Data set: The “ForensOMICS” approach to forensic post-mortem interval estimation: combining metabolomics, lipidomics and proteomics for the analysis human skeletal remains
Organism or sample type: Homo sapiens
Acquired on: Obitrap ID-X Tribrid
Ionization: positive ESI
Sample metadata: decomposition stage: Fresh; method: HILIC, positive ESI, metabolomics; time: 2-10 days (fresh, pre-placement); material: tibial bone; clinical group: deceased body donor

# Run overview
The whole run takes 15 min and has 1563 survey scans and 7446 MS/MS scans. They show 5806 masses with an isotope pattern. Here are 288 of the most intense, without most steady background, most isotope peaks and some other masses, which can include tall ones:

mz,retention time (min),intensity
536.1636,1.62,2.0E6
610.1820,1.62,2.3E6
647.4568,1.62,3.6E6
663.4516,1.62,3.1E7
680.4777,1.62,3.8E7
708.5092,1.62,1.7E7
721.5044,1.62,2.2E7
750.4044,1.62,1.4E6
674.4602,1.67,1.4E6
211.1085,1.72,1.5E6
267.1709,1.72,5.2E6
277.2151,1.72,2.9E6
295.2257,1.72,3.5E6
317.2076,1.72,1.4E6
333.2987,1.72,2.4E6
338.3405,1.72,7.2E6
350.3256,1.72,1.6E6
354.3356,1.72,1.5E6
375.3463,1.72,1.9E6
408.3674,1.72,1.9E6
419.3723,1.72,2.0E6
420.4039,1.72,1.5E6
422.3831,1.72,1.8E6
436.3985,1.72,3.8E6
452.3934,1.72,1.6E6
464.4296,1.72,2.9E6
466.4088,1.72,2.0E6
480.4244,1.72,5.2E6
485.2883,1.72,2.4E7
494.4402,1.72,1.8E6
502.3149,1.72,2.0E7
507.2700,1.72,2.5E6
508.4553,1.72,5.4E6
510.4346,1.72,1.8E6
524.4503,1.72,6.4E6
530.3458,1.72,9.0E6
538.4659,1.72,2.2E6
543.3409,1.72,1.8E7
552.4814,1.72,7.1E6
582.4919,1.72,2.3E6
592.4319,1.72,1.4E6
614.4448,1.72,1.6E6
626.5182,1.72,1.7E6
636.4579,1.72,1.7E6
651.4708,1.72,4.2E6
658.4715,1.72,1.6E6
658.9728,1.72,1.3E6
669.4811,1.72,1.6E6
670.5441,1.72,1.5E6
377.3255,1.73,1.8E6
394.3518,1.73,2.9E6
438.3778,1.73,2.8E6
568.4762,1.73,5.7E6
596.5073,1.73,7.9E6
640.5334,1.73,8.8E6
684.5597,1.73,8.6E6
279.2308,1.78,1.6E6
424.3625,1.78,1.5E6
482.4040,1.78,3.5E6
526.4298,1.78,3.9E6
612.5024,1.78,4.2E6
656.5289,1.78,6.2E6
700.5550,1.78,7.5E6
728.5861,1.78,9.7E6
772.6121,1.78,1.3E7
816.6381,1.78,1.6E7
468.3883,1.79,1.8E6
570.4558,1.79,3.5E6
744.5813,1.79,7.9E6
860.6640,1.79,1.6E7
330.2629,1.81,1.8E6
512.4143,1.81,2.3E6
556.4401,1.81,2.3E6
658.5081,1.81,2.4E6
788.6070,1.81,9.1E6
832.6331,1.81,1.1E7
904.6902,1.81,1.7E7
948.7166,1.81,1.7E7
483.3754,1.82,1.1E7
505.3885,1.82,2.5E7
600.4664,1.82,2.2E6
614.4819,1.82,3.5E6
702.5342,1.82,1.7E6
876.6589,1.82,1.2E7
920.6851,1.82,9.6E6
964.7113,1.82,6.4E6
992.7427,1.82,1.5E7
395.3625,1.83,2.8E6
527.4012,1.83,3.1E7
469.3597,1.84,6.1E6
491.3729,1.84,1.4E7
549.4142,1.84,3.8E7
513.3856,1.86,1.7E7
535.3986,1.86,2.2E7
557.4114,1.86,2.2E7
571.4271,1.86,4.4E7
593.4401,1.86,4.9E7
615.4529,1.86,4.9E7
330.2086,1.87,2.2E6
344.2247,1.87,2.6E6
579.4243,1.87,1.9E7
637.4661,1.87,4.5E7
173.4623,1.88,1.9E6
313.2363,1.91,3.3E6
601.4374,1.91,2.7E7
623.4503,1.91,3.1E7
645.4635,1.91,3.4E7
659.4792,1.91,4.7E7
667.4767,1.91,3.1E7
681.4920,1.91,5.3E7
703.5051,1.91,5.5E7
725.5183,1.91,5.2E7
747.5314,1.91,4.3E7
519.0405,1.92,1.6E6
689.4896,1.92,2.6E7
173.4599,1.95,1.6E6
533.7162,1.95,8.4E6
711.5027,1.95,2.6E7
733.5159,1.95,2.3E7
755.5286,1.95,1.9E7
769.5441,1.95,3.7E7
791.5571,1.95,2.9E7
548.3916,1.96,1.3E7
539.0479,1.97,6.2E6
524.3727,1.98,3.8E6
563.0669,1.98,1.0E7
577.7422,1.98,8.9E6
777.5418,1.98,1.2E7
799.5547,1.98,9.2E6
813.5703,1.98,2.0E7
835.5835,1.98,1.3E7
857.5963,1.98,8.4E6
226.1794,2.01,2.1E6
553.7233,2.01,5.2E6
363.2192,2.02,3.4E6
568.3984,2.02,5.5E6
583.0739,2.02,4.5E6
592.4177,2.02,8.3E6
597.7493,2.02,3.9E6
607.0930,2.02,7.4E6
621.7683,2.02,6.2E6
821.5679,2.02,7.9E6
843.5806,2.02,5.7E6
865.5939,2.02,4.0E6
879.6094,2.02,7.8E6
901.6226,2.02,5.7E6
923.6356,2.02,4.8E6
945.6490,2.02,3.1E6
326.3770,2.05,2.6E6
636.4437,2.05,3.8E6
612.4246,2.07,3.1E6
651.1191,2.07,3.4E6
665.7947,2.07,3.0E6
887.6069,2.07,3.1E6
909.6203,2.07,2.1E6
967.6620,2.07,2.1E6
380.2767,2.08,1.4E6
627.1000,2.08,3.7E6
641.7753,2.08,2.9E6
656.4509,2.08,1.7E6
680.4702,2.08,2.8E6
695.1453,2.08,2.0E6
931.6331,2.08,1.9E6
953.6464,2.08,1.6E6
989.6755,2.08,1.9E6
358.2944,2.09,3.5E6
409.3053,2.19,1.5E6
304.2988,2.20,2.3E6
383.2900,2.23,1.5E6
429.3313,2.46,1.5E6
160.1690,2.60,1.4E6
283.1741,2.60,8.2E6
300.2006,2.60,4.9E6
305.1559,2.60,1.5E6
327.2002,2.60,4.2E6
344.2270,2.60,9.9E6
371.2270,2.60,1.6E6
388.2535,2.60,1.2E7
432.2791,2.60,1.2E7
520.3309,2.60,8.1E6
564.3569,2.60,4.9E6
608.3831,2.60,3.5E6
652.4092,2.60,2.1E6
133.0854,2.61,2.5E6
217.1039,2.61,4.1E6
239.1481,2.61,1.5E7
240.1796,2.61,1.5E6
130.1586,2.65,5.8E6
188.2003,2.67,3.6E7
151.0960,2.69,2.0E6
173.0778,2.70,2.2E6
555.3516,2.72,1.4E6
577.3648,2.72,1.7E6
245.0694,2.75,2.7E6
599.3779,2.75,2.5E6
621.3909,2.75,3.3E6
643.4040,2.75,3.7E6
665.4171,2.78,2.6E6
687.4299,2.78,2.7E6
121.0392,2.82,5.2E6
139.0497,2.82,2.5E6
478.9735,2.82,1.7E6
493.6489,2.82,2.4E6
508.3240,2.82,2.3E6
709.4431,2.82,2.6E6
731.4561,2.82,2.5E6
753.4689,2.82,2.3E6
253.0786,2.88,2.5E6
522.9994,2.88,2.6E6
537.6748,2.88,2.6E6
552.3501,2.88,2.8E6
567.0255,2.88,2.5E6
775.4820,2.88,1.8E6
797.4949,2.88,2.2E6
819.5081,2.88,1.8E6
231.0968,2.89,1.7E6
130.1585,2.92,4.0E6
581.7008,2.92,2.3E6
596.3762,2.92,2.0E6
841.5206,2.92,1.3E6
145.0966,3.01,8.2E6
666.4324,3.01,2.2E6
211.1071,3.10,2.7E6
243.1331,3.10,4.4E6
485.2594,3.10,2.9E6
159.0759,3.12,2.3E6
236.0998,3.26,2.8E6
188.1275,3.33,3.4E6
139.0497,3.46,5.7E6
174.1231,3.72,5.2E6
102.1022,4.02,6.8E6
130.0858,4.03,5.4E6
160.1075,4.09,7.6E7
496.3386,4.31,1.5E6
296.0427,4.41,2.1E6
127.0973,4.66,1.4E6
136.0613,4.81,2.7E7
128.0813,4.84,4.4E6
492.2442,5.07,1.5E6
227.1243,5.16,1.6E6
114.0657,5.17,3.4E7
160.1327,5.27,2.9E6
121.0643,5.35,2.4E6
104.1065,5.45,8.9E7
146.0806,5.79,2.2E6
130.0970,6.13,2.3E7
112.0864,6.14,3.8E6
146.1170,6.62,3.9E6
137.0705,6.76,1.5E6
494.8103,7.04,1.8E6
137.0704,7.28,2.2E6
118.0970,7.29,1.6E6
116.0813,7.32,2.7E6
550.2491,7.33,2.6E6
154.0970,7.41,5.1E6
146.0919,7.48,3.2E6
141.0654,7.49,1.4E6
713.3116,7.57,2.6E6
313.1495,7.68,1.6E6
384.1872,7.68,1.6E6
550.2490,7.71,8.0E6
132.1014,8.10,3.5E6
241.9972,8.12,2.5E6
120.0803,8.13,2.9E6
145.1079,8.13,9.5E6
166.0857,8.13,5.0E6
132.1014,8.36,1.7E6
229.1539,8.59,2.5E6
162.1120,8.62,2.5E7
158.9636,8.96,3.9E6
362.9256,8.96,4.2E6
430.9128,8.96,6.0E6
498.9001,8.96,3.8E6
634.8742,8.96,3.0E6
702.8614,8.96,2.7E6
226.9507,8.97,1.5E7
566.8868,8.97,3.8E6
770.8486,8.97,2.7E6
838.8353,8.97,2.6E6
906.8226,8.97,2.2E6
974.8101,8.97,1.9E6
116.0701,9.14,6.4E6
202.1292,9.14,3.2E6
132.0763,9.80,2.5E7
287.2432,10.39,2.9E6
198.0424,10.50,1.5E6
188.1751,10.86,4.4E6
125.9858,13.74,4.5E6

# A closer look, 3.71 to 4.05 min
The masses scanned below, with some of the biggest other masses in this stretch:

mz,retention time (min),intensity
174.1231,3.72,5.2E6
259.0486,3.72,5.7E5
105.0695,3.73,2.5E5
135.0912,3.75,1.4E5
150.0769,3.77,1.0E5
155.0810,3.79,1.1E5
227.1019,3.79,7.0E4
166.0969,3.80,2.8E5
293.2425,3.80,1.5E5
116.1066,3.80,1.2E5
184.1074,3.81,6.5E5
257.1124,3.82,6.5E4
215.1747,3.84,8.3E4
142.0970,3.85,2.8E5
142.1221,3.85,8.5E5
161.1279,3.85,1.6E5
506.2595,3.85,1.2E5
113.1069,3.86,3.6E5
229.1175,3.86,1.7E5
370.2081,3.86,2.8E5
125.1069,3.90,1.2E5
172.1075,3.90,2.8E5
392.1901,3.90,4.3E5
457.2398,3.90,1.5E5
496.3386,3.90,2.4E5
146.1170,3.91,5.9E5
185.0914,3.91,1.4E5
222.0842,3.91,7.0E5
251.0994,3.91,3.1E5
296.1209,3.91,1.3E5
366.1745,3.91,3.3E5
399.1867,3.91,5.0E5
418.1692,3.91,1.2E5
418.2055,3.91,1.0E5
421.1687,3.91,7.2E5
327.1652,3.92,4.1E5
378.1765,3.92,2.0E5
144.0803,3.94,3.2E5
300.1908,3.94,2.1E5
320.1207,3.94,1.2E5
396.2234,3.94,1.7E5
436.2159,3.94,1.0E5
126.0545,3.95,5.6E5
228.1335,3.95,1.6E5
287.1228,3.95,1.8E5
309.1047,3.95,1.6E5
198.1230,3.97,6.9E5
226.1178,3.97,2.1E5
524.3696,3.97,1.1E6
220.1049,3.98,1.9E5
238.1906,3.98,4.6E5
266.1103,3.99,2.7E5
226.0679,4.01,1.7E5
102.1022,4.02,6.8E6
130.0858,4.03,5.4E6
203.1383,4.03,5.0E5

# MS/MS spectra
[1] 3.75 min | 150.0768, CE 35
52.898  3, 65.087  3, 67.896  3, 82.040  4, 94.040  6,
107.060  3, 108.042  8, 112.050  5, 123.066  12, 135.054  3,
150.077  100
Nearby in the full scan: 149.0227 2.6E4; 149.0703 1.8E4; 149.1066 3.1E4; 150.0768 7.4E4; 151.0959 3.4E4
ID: [M+H]+ of C6H7N5; best candidate, uncertain: CNc1ncnc2nc[nH]c12. Confidence 0.66.
Peaks: 150.077 precursor; 135.054 C5H5N5+•; 123.066 C5H7N4+; 108.042 C4H4N4+•; 94.040 C4H4N3+; 82.040 C3H4N3+
Possible structures for C6H7N5 [M+H]+ (probability): CNc1ncnc2nc[nH]c12, p=66%; 3-methyladenine, Cn1cnc(=N)c2nc[nH]c21, p=9%; not listed, p=25%

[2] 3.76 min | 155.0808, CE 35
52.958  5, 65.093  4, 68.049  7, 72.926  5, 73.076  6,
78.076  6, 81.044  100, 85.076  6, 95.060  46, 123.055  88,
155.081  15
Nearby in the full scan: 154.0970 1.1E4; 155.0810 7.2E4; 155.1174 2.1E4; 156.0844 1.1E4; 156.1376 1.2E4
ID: Likely COC(=O)CCc1c[nH]cn1 (C7H10N2O2, [M+H]+). Confidence 0.76.
Peaks: 155.081 precursor; 123.055 C6H7N2O+; 95.060 C5H7N2+ (piece *CCc1c[nH]cn1); 85.076 C4H9N2+; 81.044 C4H5N2+ (piece *Cc1c[nH]cn1); 73.076 C3H9N2+; 68.049 C4H6N+
Possible structures for C7H10N2O2 [M+H]+ (probability): COC(=O)CCc1c[nH]cn1, p=76%; not listed, p=24%

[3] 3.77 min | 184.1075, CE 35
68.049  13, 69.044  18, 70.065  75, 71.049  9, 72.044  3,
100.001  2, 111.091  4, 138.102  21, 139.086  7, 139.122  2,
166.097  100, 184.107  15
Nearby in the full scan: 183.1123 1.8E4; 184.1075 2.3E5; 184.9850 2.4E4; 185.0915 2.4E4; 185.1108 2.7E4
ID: Composition C8H14N3O2+; not identified further. Confidence 1.00.
Peaks: 184.107 precursor; 166.097 C8H12N3O+; 139.086 C7H11N2O+; 138.102 C7H12N3+; 71.049 C4H7O+; 70.065 C4H8N+; 69.044 C3H5N2+; 68.049 C4H6N+

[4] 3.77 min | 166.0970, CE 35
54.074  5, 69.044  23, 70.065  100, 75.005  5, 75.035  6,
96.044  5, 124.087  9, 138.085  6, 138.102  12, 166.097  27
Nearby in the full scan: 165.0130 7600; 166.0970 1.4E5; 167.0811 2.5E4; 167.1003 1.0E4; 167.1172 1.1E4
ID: Comes out with scan 3, which has this ion among its fragments, so it may be a piece formed before the scan. Without that clue: Composition C8H12N3O+; not identified further. Confidence 0.99.
Peaks: 166.097 precursor; 138.102 C7H12N3+; 124.087 C6H10N3+; 96.044 C5H6NO+; 70.065 C4H8N+; 69.044 C3H5N2+

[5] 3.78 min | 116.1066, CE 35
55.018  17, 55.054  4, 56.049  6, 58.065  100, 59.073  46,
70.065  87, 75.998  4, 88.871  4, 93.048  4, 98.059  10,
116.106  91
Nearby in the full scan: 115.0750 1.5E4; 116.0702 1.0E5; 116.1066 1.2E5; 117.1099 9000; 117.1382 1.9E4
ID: Composition C6H14NO+; not identified further. Confidence 1.00.
Peaks: 116.106 precursor; 70.065 C4H8N+; 58.065 C3H8N+; 56.049 C3H6N+; 55.054 C4H7+; 55.018 C3H3O+

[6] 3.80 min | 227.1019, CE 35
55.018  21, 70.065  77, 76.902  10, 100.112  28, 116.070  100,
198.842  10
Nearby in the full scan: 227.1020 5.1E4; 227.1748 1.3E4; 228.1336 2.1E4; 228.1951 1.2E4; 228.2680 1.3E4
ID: C10H15N2O4+; most likely C10H14N2O4 as [M+H]+. No structure assigned. Confidence 0.94.
Peaks: 116.070 C5H10NO2+; 70.065 C4H8N+; 55.018 C3H3O+
Possible structures for C10H14N2O4 [M+H]+ (probability): C=CC(=O)NCC(=O)N1CCCC1C(=O)O (in silico), p=16%; CC1NC(C(=O)N2CCCC2C(=O)O)=CO1, p=6%; not listed, p=78%

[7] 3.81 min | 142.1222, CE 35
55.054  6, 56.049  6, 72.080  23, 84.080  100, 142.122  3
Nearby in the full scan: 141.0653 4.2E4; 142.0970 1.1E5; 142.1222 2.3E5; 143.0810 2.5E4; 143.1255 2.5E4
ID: Composition C8H16NO+; not identified further. May be an in-source fragment. Confidence 1.00.
Peaks: 142.122 precursor; 84.080 C5H10N+; 72.080 C4H10N+; 56.049 C3H6N+; 55.054 C4H7+

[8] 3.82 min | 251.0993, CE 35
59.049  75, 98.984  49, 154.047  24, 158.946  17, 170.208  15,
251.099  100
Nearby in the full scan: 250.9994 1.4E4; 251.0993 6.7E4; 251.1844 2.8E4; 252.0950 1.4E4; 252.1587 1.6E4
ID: C10H16N2NaO4+; most likely C10H16N2O4 as [M+Na]+. No structure assigned. Confidence 0.93. Likely class: Carboxylic acids and derivatives. This ion alone may not settle the call.
Peaks: 251.099 precursor; 154.047 C5H9NNaO3+; 59.049 C3H7O+

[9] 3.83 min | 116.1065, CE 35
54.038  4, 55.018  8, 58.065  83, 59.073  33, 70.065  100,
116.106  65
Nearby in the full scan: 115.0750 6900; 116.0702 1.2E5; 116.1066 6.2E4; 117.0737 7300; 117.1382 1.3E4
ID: Composition C6H14NO+; not identified further. Confidence 1.00.
Peaks: 116.106 precursor; 70.065 C4H8N+; 58.065 C3H8N+; 55.018 C3H3O+
Possible structures for C6H14NO [M]+ (probability): Acetonyltrimethylammonium, CC(=O)C[N+](C)(C)C, p=34%; not listed, p=66%

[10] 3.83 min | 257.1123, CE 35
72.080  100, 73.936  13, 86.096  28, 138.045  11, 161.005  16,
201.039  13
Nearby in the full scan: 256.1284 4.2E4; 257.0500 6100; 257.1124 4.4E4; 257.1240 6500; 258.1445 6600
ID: Best ion formula, uncertain: C11H17N2O5+. This scan alone may not settle the call. Confidence 0.86.
Peaks: 86.096 C5H12N+; 72.080 C4H10N+

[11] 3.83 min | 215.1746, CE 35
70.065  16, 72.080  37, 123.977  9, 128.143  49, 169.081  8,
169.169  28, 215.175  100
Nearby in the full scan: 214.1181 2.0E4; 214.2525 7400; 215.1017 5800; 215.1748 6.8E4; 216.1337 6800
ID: C11H23N2O2+; most likely C11H22N2O2 as [M+H]+. No structure assigned. Confidence 0.82. Likely class: Carboxylic acids and derivatives.
Peaks: 215.175 precursor; 169.169 C10H21N2+; 128.143 C8H18N+; 72.080 C4H10N+; 70.065 C4H8N+

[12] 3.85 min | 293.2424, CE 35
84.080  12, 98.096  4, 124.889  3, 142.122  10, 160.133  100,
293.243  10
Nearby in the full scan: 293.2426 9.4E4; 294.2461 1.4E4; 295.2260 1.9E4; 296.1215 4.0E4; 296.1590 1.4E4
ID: C14H32N2O4, seen as [M+H]+; assigned to Edetol, CC(O)CN(CCN(CC(C)O)CC(C)O)CC(C)O. Confidence 0.94. Likely class: Organonitrogen compounds.
Peaks: 293.243 precursor; 160.133 C8H18NO2+ (piece *CCN(CC(C)O)CC(C)O); 142.122 C8H16NO+; 84.080 C5H10N+
Possible structures for C14H32N2O4 [M+H]+ (probability): Edetol, CC(O)CN(CCN(CC(C)O)CC(C)O)CC(C)O, p=94%; not listed, p=6%

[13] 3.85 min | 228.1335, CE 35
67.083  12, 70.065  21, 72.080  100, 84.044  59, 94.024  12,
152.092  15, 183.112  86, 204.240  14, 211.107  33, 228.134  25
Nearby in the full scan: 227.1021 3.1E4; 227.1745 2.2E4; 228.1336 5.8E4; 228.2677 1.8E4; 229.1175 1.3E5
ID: C10H18N3O3+; most likely C10H17N3O3 as [M+H]+. No structure assigned. Confidence 0.89. Likely class: Carboxylic acids and derivatives.
Peaks: 228.134 precursor; 211.107 C10H15N2O3+; 183.112 C9H15N2O2+; 84.044 C4H6NO+; 72.080 C4H10N+; 70.065 C4H8N+
Possible structures for C10H17N3O3 [M+H]+ (probability): CC(C)C1NC(=O)C(CCC(N)=O)NC1=O (in silico), p=19%; not listed, p=81%

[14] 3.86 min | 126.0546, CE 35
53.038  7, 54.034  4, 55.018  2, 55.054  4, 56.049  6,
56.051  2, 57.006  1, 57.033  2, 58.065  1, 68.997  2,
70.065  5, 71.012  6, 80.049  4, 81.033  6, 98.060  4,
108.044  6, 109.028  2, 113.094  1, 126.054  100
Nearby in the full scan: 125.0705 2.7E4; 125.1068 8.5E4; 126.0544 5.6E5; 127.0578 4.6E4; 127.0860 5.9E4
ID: C6H8NO2+; most likely C6H7NO2 as [M+H]+. No structure assigned. Confidence 0.99.
Peaks: 126.054 precursor; 109.028 C6H5O2+; 108.044 C6H6NO+; 98.060 C5H8NO+; 81.033 C5H5O+; 80.049 C5H6N+; 71.012 C3H3O2+; 70.065 C4H8N+; 68.997 C3HO2+; 57.033 C3H5O+; 56.049 C3H6N+; 55.054 C4H7+; 55.018 C3H3O+; 54.034 C3H4N+; 53.038 C4H5+
Possible structures for C6H7NO2 [M+H]+ (probability): 2-methyl-4H-1,4-oxazepin-5-one, CC1=CNC(=O)C=CO1, p=6%; Cc1occc(=O)c1N (in silico), p=4%; Cc1c(N)occc1=O (in silico), p=3%; not listed, p=87%

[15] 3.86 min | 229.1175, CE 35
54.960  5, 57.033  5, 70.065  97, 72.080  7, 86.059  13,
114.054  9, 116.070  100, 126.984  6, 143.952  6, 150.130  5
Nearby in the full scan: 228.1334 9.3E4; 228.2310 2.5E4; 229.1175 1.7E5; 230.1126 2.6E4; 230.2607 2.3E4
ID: C10H17N2O4+; most likely C10H16N2O4 as [M+H]+. No structure assigned. Confidence 0.99. Likely class: Carboxylic acids and derivatives.
Peaks: 116.070 C5H10NO2+; 114.054 C5H8NO2+; 86.059 C4H8NO+; 72.080 C4H10N+; 70.065 C4H8N+; 57.033 C3H5O+
Possible structures for C10H16N2O4 [M+H]+ (probability): 1-[2-(propanoylamino)acetyl]pyrrolidine-2-carboxylic acid, CCC(=O)NCC(=O)N1CCCC1C(=O)O (in silico), p=22%; not listed, p=78%

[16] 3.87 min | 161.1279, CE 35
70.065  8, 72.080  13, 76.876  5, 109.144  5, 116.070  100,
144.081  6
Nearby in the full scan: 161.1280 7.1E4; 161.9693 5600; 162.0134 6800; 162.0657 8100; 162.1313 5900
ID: Composition C7H17N2O2+; not identified further. Confidence 0.99. Likely class: Carboxylic acids and derivatives.
Peaks: 116.070 C5H10NO2+; 72.080 C4H10N+; 70.065 C4H8N+

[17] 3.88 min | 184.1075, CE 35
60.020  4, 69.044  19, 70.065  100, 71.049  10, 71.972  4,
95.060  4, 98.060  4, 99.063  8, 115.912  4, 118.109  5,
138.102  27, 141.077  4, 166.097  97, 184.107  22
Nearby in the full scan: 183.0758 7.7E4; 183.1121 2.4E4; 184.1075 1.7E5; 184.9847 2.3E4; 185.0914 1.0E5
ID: Composition C8H14N3O2+; not identified further. Confidence 0.99.
Peaks: 184.107 precursor; 166.097 C8H12N3O+; 138.102 C7H12N3+; 98.060 C5H8NO+; 95.060 C5H7N2+; 71.049 C4H7O+; 70.065 C4H8N+; 69.044 C3H5N2+

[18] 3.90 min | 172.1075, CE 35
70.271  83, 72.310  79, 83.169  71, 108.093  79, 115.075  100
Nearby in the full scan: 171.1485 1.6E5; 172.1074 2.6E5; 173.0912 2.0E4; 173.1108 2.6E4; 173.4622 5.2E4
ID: Best ion formula, uncertain: C7H14N3O2+. This scan alone may not settle the call. Some main peaks are unassigned, so the spectrum may be mixed.

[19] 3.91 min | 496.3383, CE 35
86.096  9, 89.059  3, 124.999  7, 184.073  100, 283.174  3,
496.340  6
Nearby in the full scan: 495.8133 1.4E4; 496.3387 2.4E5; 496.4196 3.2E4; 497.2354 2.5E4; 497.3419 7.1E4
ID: Composition C24H51NO7P+; not identified further. Confidence 1.00.
Peaks: 496.340 precursor; 184.073 C5H15NO4P+; 124.999 C2H6O4P+; 86.096 C5H12N+

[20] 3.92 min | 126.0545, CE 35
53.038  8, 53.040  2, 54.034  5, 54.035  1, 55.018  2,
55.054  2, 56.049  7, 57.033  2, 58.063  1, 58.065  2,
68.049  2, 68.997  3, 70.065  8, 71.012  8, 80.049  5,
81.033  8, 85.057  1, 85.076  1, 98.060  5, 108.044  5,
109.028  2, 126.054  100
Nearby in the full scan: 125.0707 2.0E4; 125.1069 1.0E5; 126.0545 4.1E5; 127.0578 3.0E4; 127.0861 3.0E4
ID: Composition C6H8NO2+; not identified further. Confidence 1.00.
Peaks: 126.054 precursor; 109.028 C6H5O2+; 108.044 C6H6NO+; 98.060 C5H8NO+; 81.033 C5H5O+; 80.049 C5H6N+; 71.012 C3H3O2+; 70.065 C4H8N+; 68.997 C3HO2+; 68.049 C4H6N+; 57.033 C3H5O+; 56.049 C3H6N+; 55.054 C4H7+; 55.018 C3H3O+; 54.034 C3H4N+; 53.038 C4H5+

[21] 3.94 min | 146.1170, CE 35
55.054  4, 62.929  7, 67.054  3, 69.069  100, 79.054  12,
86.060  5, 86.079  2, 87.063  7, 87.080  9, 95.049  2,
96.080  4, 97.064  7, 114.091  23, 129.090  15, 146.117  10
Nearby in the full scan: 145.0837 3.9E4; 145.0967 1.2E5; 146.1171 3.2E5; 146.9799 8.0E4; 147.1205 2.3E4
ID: Composition C7H16NO2+; not identified further. Confidence 1.00.
Peaks: 146.117 precursor; 129.090 C7H13O2+; 114.091 C6H12NO+; 97.064 C6H9O+; 96.080 C6H10N+; 87.080 C5H11O+; 86.060 C4H8NO+; 79.054 C6H7+; 69.069 C5H9+; 55.054 C4H7+

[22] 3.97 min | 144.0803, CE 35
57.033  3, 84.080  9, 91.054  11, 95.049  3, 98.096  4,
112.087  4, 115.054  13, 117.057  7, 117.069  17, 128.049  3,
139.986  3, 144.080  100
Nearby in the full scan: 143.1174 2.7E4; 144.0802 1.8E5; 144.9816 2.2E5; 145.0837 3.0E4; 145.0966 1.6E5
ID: Composition C10H10N+; not identified further. Confidence 1.00.
Peaks: 144.080 precursor; 128.049 C9H6N+; 117.069 C9H9+; 117.057 C8H7N+•; 115.054 C9H7+; 91.054 C7H7+

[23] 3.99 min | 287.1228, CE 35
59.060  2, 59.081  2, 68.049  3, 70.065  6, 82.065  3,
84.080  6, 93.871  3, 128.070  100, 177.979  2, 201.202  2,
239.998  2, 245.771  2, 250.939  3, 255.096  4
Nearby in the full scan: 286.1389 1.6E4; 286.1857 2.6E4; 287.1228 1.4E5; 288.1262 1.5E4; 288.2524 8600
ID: C12H19N2O6+; most likely C12H18N2O6 as [M+H]+. No structure assigned. Confidence 0.97. Likely class: Carboxylic acids and derivatives.
Peaks: 255.096 C11H15N2O5+; 128.070 C6H10NO2+; 84.080 C5H10N+; 70.065 C4H8N+
Possible structures for C12H18N2O6 [M+H]+ (probability): COC(=O)N1CCCC1C(=O)N1CCOC(C(=O)O)C1 (in silico), p=12%; not listed, p=88%

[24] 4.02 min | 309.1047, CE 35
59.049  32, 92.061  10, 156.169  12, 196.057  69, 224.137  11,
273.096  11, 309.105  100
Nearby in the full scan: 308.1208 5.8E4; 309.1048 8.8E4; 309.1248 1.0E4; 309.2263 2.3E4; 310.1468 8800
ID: Appears at about the same time as scan 23, and the two masses fit one molecule, C12H18N2O6, as [M+H]+ there and [M+Na]+ here. The ion is then C12H18N2NaO6+.
Peaks: 309.105 precursor; 196.057 C7H11NNaO4+; 92.061 C7H8+•; 59.049 C3H7O+

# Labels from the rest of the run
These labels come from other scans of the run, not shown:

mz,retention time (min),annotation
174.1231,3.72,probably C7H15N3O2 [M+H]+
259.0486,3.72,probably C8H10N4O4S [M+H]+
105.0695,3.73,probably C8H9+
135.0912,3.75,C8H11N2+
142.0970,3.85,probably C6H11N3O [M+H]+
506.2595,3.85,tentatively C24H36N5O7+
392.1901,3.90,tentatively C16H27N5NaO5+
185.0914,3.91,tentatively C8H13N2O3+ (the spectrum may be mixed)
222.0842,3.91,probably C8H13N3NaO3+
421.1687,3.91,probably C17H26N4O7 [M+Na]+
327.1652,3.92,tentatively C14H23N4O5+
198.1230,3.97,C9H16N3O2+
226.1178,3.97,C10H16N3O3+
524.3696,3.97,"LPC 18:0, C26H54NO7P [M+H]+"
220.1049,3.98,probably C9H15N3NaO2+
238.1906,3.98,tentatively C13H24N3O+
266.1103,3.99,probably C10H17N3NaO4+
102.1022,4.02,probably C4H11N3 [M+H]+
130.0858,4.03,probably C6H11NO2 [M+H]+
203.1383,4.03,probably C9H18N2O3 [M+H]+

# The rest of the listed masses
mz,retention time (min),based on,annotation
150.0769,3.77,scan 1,"tentatively CNc1ncnc2nc[nH]c12, C6H7N5 [M+H]+"
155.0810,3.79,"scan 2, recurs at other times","likely COC(=O)CCc1c[nH]cn1, C7H10N2O2 [M+H]+ (perhaps background, or a peak's tail)"
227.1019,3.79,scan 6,probably C10H14N2O4 [M+H]+
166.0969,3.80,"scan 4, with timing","C8H12N3O+, probably an in-source fragment of the molecule that gives 184.1074 (C8H14N3O2+)"
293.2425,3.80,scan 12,"Edetol, C14H32N2O4 [M+H]+, usually a lab contaminant"
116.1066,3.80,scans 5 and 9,C6H14NO+
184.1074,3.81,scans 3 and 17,C8H14N3O2+
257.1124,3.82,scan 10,tentatively C11H17N2O5+
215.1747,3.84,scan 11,probably C11H22N2O2 [M+H]+
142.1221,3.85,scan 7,C8H16NO+
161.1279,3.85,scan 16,C7H17N2O2+
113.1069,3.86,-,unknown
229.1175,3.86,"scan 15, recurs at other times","probably C10H16N2O4 [M+H]+ (perhaps background, or a peak's tail)"
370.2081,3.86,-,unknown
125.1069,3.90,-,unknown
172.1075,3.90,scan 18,tentatively C7H14N3O2+ (the spectrum may be mixed)
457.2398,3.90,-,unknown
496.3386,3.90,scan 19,C24H51NO7P+
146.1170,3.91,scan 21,C7H16NO2+
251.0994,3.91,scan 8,probably C10H16N2O4 [M+Na]+
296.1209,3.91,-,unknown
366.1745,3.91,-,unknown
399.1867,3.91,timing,probably [M+H]+ of the molecule that gives 421.1687 (C17H26N4O7)
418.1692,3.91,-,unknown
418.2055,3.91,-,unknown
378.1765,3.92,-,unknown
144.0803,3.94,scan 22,C10H10N+
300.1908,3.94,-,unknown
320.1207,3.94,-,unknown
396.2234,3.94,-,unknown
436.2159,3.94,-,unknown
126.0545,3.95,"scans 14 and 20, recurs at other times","probably C6H7NO2 [M+H]+ (perhaps background, or a peak's tail)"
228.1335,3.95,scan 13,probably C10H17N3O3 [M+H]+
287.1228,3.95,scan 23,probably C12H18N2O6 [M+H]+
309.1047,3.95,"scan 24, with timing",probably [M+Na]+ of the molecule that gives 287.1228 (C12H18N2O6)
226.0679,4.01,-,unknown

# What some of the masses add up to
- At 3.91 min, 2 masses probably come from one molecule, C17H26N4O7: 421.1687 [M+Na]+ and 399.1867 [M+H]+.
- At 3.95 min, 2 masses probably come from one molecule, C12H18N2O6: 287.1228 [M+H]+ and 309.1047 [M+Na]+.